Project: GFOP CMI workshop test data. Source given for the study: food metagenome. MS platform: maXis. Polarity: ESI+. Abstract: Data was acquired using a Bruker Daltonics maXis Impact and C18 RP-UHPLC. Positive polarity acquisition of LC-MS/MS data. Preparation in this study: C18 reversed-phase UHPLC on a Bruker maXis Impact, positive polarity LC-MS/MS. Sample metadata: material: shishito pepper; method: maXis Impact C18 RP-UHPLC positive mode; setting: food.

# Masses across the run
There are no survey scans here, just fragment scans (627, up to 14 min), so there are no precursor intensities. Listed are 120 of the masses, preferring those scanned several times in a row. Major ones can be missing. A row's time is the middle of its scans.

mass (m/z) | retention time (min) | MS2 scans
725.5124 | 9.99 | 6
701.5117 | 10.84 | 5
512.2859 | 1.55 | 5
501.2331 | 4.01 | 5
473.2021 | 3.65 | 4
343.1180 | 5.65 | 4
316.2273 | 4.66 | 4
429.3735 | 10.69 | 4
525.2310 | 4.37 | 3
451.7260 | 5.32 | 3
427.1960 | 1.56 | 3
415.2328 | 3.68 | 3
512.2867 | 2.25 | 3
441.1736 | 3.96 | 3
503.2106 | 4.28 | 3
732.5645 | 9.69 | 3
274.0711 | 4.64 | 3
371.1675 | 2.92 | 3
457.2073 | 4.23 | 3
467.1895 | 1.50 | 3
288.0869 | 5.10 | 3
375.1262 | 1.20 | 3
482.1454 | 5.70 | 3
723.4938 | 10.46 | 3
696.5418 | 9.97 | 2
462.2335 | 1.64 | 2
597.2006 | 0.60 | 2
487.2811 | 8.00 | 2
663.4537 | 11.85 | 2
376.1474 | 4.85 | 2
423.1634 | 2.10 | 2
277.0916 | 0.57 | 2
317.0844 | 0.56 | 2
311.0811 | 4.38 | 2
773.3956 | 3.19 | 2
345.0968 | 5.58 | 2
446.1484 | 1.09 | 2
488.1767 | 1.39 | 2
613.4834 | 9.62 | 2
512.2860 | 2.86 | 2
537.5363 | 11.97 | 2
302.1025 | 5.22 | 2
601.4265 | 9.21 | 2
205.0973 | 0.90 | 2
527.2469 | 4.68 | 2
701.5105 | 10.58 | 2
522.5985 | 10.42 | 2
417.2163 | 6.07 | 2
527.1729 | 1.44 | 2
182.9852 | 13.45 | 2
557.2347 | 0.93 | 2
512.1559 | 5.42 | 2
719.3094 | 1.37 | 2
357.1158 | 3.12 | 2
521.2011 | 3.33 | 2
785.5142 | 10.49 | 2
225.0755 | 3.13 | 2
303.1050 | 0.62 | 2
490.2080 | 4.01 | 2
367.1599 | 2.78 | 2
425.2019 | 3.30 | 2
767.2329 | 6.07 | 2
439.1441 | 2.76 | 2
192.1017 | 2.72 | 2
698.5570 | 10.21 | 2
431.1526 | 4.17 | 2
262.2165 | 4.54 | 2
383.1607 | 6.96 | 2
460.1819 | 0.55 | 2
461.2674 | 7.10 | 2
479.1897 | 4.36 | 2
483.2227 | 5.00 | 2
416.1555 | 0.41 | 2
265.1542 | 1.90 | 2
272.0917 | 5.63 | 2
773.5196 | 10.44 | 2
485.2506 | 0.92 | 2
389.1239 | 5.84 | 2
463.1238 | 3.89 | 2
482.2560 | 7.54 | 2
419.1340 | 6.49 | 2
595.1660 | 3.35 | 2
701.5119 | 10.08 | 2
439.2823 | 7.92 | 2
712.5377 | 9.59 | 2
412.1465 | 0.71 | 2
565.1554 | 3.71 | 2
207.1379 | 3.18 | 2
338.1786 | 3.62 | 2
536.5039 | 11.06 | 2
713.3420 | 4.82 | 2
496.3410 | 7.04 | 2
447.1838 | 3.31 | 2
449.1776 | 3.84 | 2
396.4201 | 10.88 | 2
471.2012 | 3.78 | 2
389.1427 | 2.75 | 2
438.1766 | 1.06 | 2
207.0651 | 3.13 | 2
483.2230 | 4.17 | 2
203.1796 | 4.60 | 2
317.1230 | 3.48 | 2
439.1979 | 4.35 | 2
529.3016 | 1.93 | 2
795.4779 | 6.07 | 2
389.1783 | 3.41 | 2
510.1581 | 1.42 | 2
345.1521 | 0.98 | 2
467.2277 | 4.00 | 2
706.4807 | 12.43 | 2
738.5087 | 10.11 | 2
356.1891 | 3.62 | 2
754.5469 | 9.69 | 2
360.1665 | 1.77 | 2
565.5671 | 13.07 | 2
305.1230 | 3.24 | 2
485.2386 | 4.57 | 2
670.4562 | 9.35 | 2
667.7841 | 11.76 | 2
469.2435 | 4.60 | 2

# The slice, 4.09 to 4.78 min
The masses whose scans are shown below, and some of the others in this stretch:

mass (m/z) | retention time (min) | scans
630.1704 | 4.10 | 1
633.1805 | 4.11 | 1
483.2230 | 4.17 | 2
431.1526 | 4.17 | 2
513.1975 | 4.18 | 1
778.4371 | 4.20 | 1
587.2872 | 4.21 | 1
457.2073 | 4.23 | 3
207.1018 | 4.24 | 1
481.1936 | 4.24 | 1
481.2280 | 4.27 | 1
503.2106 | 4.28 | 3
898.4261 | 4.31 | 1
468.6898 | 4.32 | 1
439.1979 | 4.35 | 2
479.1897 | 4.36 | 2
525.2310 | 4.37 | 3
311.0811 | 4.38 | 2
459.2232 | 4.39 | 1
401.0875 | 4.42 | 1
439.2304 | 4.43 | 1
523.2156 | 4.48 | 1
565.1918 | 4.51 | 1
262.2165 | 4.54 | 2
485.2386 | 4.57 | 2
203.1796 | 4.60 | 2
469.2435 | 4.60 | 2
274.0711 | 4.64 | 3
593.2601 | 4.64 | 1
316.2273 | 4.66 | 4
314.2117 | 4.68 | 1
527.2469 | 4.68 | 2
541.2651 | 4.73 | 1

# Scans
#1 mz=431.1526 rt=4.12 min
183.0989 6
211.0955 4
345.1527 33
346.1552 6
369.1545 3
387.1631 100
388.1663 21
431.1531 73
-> Losses from the precursor: CO2 to 387.1631, C3H2O3 to 345.1527.

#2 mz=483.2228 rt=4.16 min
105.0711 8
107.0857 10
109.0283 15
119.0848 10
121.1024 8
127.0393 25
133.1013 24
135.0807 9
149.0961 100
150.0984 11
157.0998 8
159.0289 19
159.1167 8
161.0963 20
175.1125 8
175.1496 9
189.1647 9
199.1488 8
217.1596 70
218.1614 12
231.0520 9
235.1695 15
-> Composition C24H35O10+; not identified further.
Annotated peaks:
- 107.0857 C8H11+
- 109.0283 C6H5O2+
- 119.0848 C9H11+
- 127.0393 C6H7O3+
- 133.1013 C10H13+
- 135.0807 C9H11O+
- 149.0961 C10H13O+
- 159.0289 C6H7O5+
- 159.1167 C12H15+
- 161.0963 C11H13O+
- 175.1125 C12H15O+
- 189.1647 C14H21+
- 199.1488 C15H19+
- 217.1596 C15H21O+
- 235.1695 C15H23O2+

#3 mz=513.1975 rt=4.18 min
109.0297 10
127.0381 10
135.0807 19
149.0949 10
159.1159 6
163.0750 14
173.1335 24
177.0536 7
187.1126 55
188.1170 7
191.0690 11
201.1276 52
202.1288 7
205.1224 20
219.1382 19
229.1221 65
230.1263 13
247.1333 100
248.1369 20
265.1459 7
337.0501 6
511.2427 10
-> C24H33O12+; most likely C24H32O12 as [M+H]+. No structure assigned. Likely class: Prenol lipids.
Annotated peaks:
- 135.0807 C9H11O+
- 163.0750 C10H11O2+
- 173.1335 C13H17+
- 187.1126 C13H15O+
- 201.1276 C14H17O+
- 205.1224 C13H17O2+
- 219.1382 C14H19O2+
- 229.1221 C15H17O2+
- 247.1333 C15H19O3+

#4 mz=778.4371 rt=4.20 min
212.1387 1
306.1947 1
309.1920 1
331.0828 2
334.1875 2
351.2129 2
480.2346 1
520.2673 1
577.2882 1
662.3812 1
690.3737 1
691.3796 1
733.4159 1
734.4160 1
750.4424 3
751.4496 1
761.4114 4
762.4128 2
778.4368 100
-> C38H56N11O7+; most likely C38H55N11O7 as [M+H]+. No structure assigned. Likely class: Carboxylic acids and derivatives.
Annotated peaks:
- 212.1387 C10H18N3O2+
- 306.1947 C17H26N2O3+•
- 520.2673 C27H34N7O4+
- 577.2882 C29H37N8O5+
- 690.3737 C35H48N9O6+ loss of C3H8N2O
- 733.4159 C37H53N10O6+ loss of CH3NO
- 750.4424 C37H56N11O6+ loss of CO
- 761.4114 C38H53N10O7+ loss of NH3
- 778.4368 C38H56N11O7+ precursor

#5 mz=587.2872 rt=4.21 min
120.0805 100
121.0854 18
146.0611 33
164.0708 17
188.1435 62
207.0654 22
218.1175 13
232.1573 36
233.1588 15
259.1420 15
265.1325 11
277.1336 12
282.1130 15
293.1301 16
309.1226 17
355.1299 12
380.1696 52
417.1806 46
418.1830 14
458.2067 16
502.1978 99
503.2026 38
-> Best ion formula, uncertain: C33H39N4O6+. This spectrum alone may not be enough to confirm it.
Annotated peaks:
- 120.0805 C8H10N+
- 146.0611 C9H8NO+
- 164.0708 C9H10NO2+
- 188.1435 C13H18N+
- 207.0654 C11H11O4+
- 218.1175 C13H16NO2+
- 232.1573 C14H20N2O+•
- 277.1336 C18H17N2O+
- 282.1130 C17H16NO3+
- 309.1226 C18H17N2O3+
- 355.1299 C19H19N2O5+
- 380.1696 C17H24N4O6+•
- 417.1806 C25H25N2O4+
- 458.2067 C27H28N3O4+
- 502.1978 C28H28N3O6+ loss of C5H11N

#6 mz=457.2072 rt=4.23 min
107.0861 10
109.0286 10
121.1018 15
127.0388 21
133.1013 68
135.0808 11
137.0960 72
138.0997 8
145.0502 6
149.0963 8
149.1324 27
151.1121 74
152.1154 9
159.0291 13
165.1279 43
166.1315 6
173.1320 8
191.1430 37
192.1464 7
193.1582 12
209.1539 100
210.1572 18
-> Composition C22H33O10+; not identified further. Likely class: Fatty Acyls.
Annotated peaks:
- 107.0861 C8H11+
- 109.0286 C6H5O2+
- 121.1018 C9H13+
- 127.0388 C6H7O3+
- 133.1013 C10H13+
- 135.0808 C9H11O+
- 137.0960 C9H13O+
- 145.0502 C6H9O4+
- 149.0963 C10H13O+
- 149.1324 C11H17+
- 151.1121 C10H15O+
- 159.0291 C6H7O5+
- 165.1279 C11H17O+
- 173.1320 C13H17+
- 191.1430 C13H19O+
- 193.1582 C13H21O+
- 209.1539 C13H21O2+

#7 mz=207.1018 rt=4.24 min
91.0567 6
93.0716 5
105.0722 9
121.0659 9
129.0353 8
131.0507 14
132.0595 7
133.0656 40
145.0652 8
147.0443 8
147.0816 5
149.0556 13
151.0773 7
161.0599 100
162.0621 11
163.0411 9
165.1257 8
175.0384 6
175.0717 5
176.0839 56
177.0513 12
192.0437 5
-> Best ion formula, uncertain: C12H15O3+. Another ion of the same compound would help confirm this.
Annotated peaks:
- 133.0656 C9H9O+ loss of C3H6O2
- 145.0652 C10H9O+ loss of C2H6O2
- 147.0443 C9H7O2+ loss of C3H8O
- 147.0816 C10H11O+ loss of C2H4O2
- 161.0599 C10H9O2+ loss of C2H6O
- 176.0839 C11H12O2+•

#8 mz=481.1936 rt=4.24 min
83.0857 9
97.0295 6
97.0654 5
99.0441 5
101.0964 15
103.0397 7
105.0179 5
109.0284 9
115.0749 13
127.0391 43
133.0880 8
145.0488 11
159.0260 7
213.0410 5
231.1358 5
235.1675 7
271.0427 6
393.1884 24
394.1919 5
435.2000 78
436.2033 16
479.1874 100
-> Fragments with one fitting formula: 127.0391 C6H7O3+, 109.0284 C6H5O2+, 103.0397 C4H7O3+, 101.0964 C6H13O+, 99.0441 C5H7O2+, 83.0857 C6H11+.

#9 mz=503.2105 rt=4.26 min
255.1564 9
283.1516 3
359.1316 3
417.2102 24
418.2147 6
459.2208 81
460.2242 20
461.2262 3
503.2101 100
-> C21H36NaO12+; most likely C21H36O12 as [M+Na]+. No structure assigned.
Annotated peaks:
- 255.1564 C12H24NaO4+
- 359.1316 C14H24NaO9+
- 417.2102 C18H34NaO9+ loss of C3H2O3
- 459.2208 C20H36NaO10+ loss of CO2
- 503.2101 C21H36NaO12+ precursor

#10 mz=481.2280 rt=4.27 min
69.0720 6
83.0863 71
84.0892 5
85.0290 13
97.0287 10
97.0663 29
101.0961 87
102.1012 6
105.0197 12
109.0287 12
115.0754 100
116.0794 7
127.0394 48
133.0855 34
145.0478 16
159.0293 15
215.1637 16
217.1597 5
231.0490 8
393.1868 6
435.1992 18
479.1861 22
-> Comes out with scan 9, and the two masses fit one molecule, C21H36O12, as [M+Na]+ there and [M+H]+ here. That would make the ion C21H37O12+.
Annotated peaks:
- 83.0863 C6H11+
- 85.0290 C4H5O2+
- 97.0287 C5H5O2+
- 101.0961 C6H13O+
- 109.0287 C6H5O2+
- 115.0754 C6H11O2+
- 127.0394 C6H7O3+
- 133.0855 C6H13O3+
- 159.0293 C6H7O5+
- 215.1637 C12H23O3+
- 217.1597 C15H21O+

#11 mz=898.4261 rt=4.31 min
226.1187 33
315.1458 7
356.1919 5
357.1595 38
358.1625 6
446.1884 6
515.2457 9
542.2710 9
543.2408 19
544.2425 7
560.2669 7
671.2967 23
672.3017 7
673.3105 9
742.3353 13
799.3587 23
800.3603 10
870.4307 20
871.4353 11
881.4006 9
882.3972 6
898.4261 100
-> Best ion formula, uncertain: C48H60N5O12+. Another ion of the same compound would help confirm this.
Annotated peaks:
- 226.1187 C10H16N3O3+
- 315.1458 C16H19N4O3+
- 357.1595 C23H21N2O2+
- 515.2457 C33H31N4O2+
- 543.2408 C34H31N4O3+
- 671.2967 C38H43N2O9+
- 870.4307 C47H60N5O11+ loss of CO
- 881.4006 C48H57N4O12+ loss of NH3
- 898.4261 C48H60N5O12+ precursor

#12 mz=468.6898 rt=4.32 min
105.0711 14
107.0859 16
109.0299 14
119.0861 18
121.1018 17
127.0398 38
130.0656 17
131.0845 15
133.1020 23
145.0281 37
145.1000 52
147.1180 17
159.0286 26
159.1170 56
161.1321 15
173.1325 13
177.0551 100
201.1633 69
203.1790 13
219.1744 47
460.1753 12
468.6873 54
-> Fragments with one fitting formula: 173.1325 C13H17+, 161.1321 C12H17+, 159.1170 C12H15+, 133.1020 C10H13+, 130.0656 C9H8N+, 127.0398 C6H7O3+, 121.1018 C9H13+, 119.0861 C9H11+, 107.0859 C8H11+. Commonly read as 130.0656 (indole methylene), though other structures fit.

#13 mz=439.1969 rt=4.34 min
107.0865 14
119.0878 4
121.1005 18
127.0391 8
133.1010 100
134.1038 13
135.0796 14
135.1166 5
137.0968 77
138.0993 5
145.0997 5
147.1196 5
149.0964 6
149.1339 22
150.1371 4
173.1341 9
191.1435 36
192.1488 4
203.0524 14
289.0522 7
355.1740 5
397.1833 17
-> Composition C22H31O9+; not identified further. Another ion of the same compound would help confirm this.
Annotated peaks:
- 107.0865 C8H11+
- 121.1005 C9H13+
- 127.0391 C6H7O3+
- 133.1010 C10H13+
- 135.0796 C9H11O+
- 135.1166 C10H15+
- 137.0968 C9H13O+
- 149.0964 C10H13O+
- 191.1435 C13H19O+
- 355.1740 C18H27O7+ loss of C4H4O2

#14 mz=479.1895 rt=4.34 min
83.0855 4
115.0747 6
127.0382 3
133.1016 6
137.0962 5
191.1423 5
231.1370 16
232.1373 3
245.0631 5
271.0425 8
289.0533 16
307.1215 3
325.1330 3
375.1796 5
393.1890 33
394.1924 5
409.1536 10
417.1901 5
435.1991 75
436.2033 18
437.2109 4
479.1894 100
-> C22H32NaO10+; most likely C22H32O10 as [M+Na]+. No structure assigned.
Ranked candidates for C22H32O10 [M+Na]+:
- 0.19 CC1=CC(=O)CC(C)(C)C1C=CC(C)OC1OC(COC(=O)CC(=O)O)C(O)C(O)C1O (in silico)
- 0.81 not listed
Annotated peaks:
- 83.0855 C6H11+
- 115.0747 C6H11O2+
- 127.0382 C6H7O3+
- 133.1016 C10H13+
- 137.0962 C9H13O+
- 191.1423 C13H19O+
- 245.0631 C8H14NaO7+
- 271.0425 C9H12NaO8+
- 289.0533 C9H14NaO9+
- 393.1890 C19H30NaO7+ loss of C3H2O3
- 417.1901 C21H30NaO7+ loss of CH2O3
- 435.1991 C21H32NaO8+ loss of CO2
- 479.1894 C22H32NaO10+ precursor

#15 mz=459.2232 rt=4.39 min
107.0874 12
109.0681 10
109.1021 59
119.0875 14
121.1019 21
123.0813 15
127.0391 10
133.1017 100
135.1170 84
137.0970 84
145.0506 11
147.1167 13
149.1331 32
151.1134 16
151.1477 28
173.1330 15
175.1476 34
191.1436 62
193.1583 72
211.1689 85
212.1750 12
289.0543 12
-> [M+H]+ of C22H34O10; a weak lead is CC1=CC(=O)CC(C)(C)C1CCC(C)OC1OC(COC(=O)CC(=O)O)C(O)C(O)C1O or something close to it. Likely class: Fatty Acyls.
Annotated peaks:
- 109.1021 C8H13+
- 121.1019 C9H13+
- 123.0813 C8H11O+
- 127.0391 C6H7O3+
- 133.1017 C10H13+
- 135.1170 C10H15+
- 137.0970 C9H13O+
- 145.0506 C6H9O4+
- 147.1167 C11H15+
- 149.1331 C11H17+
- 151.1477 C11H19+
- 173.1330 C13H17+
- 175.1476 C13H19+
- 191.1436 C13H19O+
- 193.1583 C13H21O+
- 211.1689 C13H23O2+

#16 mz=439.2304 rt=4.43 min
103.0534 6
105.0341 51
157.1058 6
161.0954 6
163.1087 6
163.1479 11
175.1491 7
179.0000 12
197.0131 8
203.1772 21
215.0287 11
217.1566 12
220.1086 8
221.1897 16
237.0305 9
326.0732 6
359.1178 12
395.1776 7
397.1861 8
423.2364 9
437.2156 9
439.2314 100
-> Fragments with one fitting formula: 163.1479 C12H19+.

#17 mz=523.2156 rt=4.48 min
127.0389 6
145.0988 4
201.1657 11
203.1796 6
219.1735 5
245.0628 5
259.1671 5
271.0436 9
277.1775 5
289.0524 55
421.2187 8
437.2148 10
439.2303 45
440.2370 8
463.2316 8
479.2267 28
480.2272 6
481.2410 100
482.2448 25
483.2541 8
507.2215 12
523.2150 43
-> Losses from the precursor: CO2 to 479.2267, C3H2O3 to 437.2148. Fragments with one fitting formula: 127.0389 C6H7O3+.

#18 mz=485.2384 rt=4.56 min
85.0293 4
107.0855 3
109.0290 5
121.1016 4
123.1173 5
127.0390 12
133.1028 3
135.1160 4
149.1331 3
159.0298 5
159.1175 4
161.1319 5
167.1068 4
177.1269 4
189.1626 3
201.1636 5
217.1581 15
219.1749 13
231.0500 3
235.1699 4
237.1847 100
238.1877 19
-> Composition C24H37O10+; not identified further. Likely class: Prenol lipids.
Annotated peaks:
- 109.0290 C6H5O2+
- 121.1016 C9H13+
- 123.1173 C9H15+
- 127.0390 C6H7O3+
- 135.1160 C10H15+
- 159.0298 C6H7O5+
- 159.1175 C12H15+
- 161.1319 C12H17+
- 201.1636 C15H21+
- 217.1581 C15H21O+
- 219.1749 C15H23O+
- 235.1699 C15H23O2+
- 237.1847 C15H25O2+

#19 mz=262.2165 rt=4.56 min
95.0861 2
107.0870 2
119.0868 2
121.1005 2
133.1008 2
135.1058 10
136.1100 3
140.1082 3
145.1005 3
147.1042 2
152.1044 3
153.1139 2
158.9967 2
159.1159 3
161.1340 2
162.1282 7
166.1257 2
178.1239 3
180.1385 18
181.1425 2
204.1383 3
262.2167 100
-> Best ion formula, uncertain: C17H28NO+. This scan alone may not settle the call.

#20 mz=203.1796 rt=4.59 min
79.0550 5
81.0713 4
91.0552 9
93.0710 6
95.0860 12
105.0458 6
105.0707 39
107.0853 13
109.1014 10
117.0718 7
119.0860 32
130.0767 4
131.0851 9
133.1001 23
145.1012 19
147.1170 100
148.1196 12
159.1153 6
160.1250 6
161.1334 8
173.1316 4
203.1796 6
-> Composition C15H23+; not identified further.
Annotated peaks:
- 79.0550 C6H7+
- 91.0552 C7H7+
- 93.0710 C7H9+
- 95.0860 C7H11+
- 105.0707 C8H9+ loss of C7H14
- 107.0853 C8H11+ loss of C7H12
- 109.1014 C8H13+ loss of C7H10
- 119.0860 C9H11+ loss of C6H12
- 131.0851 C10H11+ loss of C5H12
- 145.1012 C11H13+ loss of C4H10
- 147.1170 C11H15+ loss of C4H8
- 161.1334 C12H17+ loss of C3H6
- 203.1796 C15H23+ precursor

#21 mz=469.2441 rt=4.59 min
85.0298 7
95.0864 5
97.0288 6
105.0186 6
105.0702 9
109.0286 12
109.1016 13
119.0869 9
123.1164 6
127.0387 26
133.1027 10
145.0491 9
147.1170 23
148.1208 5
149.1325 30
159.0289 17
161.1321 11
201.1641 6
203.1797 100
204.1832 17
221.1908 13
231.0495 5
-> Composition C24H37O9+; not identified further.
Annotated peaks:
- 95.0864 C7H11+
- 97.0288 C5H5O2+
- 105.0186 C3H5O4+
- 105.0702 C8H9+
- 109.0286 C6H5O2+
- 109.1016 C8H13+
- 123.1164 C9H15+
- 127.0387 C6H7O3+
- 145.0491 C6H9O4+
- 147.1170 C11H15+
- 149.1325 C11H17+
- 159.0289 C6H7O5+
- 161.1321 C12H17+
- 201.1641 C15H21+
- 203.1797 C15H23+
- 221.1908 C15H25O+
- 231.0495 C9H11O7+

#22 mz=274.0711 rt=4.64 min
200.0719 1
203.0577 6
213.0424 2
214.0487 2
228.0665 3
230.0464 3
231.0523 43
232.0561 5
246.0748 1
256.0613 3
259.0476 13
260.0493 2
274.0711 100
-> C14H12NO5+; most likely C14H11NO5 as [M+H]+. No structure assigned.
Annotated peaks:
- 203.0577 C11H9NO3+•
- 228.0665 C13H10NO3+ loss of CH2O2
- 231.0523 C12H9NO4+•
- 256.0613 C14H10NO4+ loss of H2O
- 259.0476 C13H9NO5+•
- 274.0711 C14H12NO5+ precursor

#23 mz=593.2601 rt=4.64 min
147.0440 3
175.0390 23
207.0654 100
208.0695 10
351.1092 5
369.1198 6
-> Best ion formula, uncertain: C30H41O12+.
Annotated peaks:
- 175.0390 C10H7O3+
- 207.0654 C11H11O4+
- 351.1092 C17H19O8+
- 369.1198 C17H21O9+

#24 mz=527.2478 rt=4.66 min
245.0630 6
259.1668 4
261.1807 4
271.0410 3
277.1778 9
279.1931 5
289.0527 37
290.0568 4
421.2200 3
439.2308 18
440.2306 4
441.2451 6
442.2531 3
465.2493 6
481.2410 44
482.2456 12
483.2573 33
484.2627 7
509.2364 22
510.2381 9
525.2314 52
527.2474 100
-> C24H40NaO11+; most likely C24H40O11 as [M+Na]+. No structure assigned.
Annotated peaks:
- 245.0630 C8H14NaO7+
- 259.1668 C15H24NaO2+
- 277.1778 C15H26NaO3+
- 279.1931 C15H28NaO3+
- 289.0527 C9H14NaO9+
- 421.2200 C21H34NaO7+
- 439.2308 C21H36NaO8+ loss of C3H4O3
- 441.2451 C21H38NaO8+ loss of C3H2O3
- 481.2410 C23H38NaO9+ loss of CH2O2
- 483.2573 C23H40NaO9+ loss of CO2
- 509.2364 C24H38NaO10+ loss of H2O
- 527.2474 C24H40NaO11+ precursor

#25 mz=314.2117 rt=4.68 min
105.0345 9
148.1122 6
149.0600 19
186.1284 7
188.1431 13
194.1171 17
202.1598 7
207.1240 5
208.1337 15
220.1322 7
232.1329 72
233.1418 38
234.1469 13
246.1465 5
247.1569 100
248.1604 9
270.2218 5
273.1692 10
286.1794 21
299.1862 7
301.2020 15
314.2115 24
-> Best ion formula, uncertain: C20H28NO2+.
Annotated peaks:
- 105.0345 C7H5O+
- 148.1122 C10H14N+
- 149.0600 C9H9O2+
- 186.1284 C13H16N+
- 188.1431 C13H18N+
- 194.1171 C11H16NO2+
- 202.1598 C14H20N+
- 208.1337 C12H18NO2+
- 232.1329 C14H18NO2+ loss of C6H10
- 233.1418 C14H19NO2+•
- 247.1569 C15H21NO2+•
- 270.2218 C19H28N+ loss of CO2
- 286.1794 C18H24NO2+ loss of C2H4
- 314.2115 C20H28NO2+ precursor

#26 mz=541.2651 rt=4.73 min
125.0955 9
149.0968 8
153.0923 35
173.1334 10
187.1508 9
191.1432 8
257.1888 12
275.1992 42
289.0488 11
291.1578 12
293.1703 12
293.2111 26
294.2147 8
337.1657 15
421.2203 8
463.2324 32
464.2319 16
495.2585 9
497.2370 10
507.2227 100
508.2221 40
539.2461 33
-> Fragments with one fitting formula: 173.1334 C13H17+, 149.0968 C10H13O+.

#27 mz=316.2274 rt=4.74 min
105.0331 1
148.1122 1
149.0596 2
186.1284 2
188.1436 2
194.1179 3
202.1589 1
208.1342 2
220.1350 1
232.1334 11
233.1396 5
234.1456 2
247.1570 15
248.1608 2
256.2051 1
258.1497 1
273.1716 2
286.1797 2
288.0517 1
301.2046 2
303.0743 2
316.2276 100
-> Composition C20H30NO2+; not identified further.
Annotated peaks:
- 105.0331 C7H5O+
- 148.1122 C10H14N+
- 149.0596 C9H9O2+
- 186.1284 C13H16N+
- 188.1436 C13H18N+
- 194.1179 C11H16NO2+
- 202.1589 C14H20N+
- 208.1342 C12H18NO2+
- 232.1334 C14H18NO2+ loss of C6H12
- 247.1570 C15H21NO2+•
- 256.2051 C18H26N+ loss of C2H4O2
- 258.1497 C16H20NO2+ loss of C4H10
- 273.1716 C17H23NO2+•
- 286.1797 C18H24NO2+ loss of C2H6
- 301.2046 C19H27NO2+•
- 316.2276 C20H30NO2+ precursor

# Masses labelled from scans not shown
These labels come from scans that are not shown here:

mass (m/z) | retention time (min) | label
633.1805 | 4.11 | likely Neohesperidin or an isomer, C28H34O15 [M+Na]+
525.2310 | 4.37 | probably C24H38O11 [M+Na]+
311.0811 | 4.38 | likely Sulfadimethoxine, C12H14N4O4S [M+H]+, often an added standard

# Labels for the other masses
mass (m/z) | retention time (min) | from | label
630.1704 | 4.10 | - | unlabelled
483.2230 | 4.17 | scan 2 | C24H35O10+
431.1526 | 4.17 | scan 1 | unlabelled
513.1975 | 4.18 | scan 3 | probably C24H32O12 [M+H]+
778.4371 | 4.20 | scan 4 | probably C38H55N11O7 [M+H]+
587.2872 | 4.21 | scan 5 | tentatively C33H39N4O6+
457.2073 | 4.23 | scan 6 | C22H33O10+
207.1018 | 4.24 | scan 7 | tentatively C12H15O3+
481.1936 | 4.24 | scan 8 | unlabelled
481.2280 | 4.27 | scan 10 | probably C21H36O12 [M+H]+
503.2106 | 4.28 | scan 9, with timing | probably [M+Na]+ of the molecule that gives 481.2280 (C21H36O12)
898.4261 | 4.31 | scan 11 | tentatively C48H60N5O12+
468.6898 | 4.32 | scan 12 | unlabelled
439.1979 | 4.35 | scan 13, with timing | probably [M+H-H2O]+ of the molecule that gives 479.1897 (C22H32O10)
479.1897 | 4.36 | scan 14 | probably C22H32O10 [M+Na]+
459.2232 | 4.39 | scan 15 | tentatively CC1=CC(=O)CC(C)(C)C1CCC(C)OC1OC(COC(=O)CC(=O)O)C(O)C(O)C1O or an isomer, C22H34O10 [M+H]+
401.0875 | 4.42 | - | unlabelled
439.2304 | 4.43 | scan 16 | unlabelled
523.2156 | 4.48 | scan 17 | unlabelled
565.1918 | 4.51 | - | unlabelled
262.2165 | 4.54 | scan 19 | tentatively C17H28NO+
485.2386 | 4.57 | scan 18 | C24H37O10+
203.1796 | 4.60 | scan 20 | C15H23+
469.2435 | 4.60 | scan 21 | C24H37O9+
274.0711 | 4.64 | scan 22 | probably C14H11NO5 [M+H]+
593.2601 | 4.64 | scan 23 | tentatively C30H41O12+
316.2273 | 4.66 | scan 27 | C20H30NO2+
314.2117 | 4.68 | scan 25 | tentatively C20H28NO2+
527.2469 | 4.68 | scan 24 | probably C24H40O11 [M+Na]+
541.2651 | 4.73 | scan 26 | unlabelled

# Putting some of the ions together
- At 4.27 min, 2 masses probably come from one molecule, C21H36O12: 481.2280 [M+H]+ and 503.2106 [M+Na]+.
- At 4.36 min, 2 masses probably come from one molecule, C22H32O10: 479.1897 [M+Na]+ and 439.1979 [M+H-H2O]+.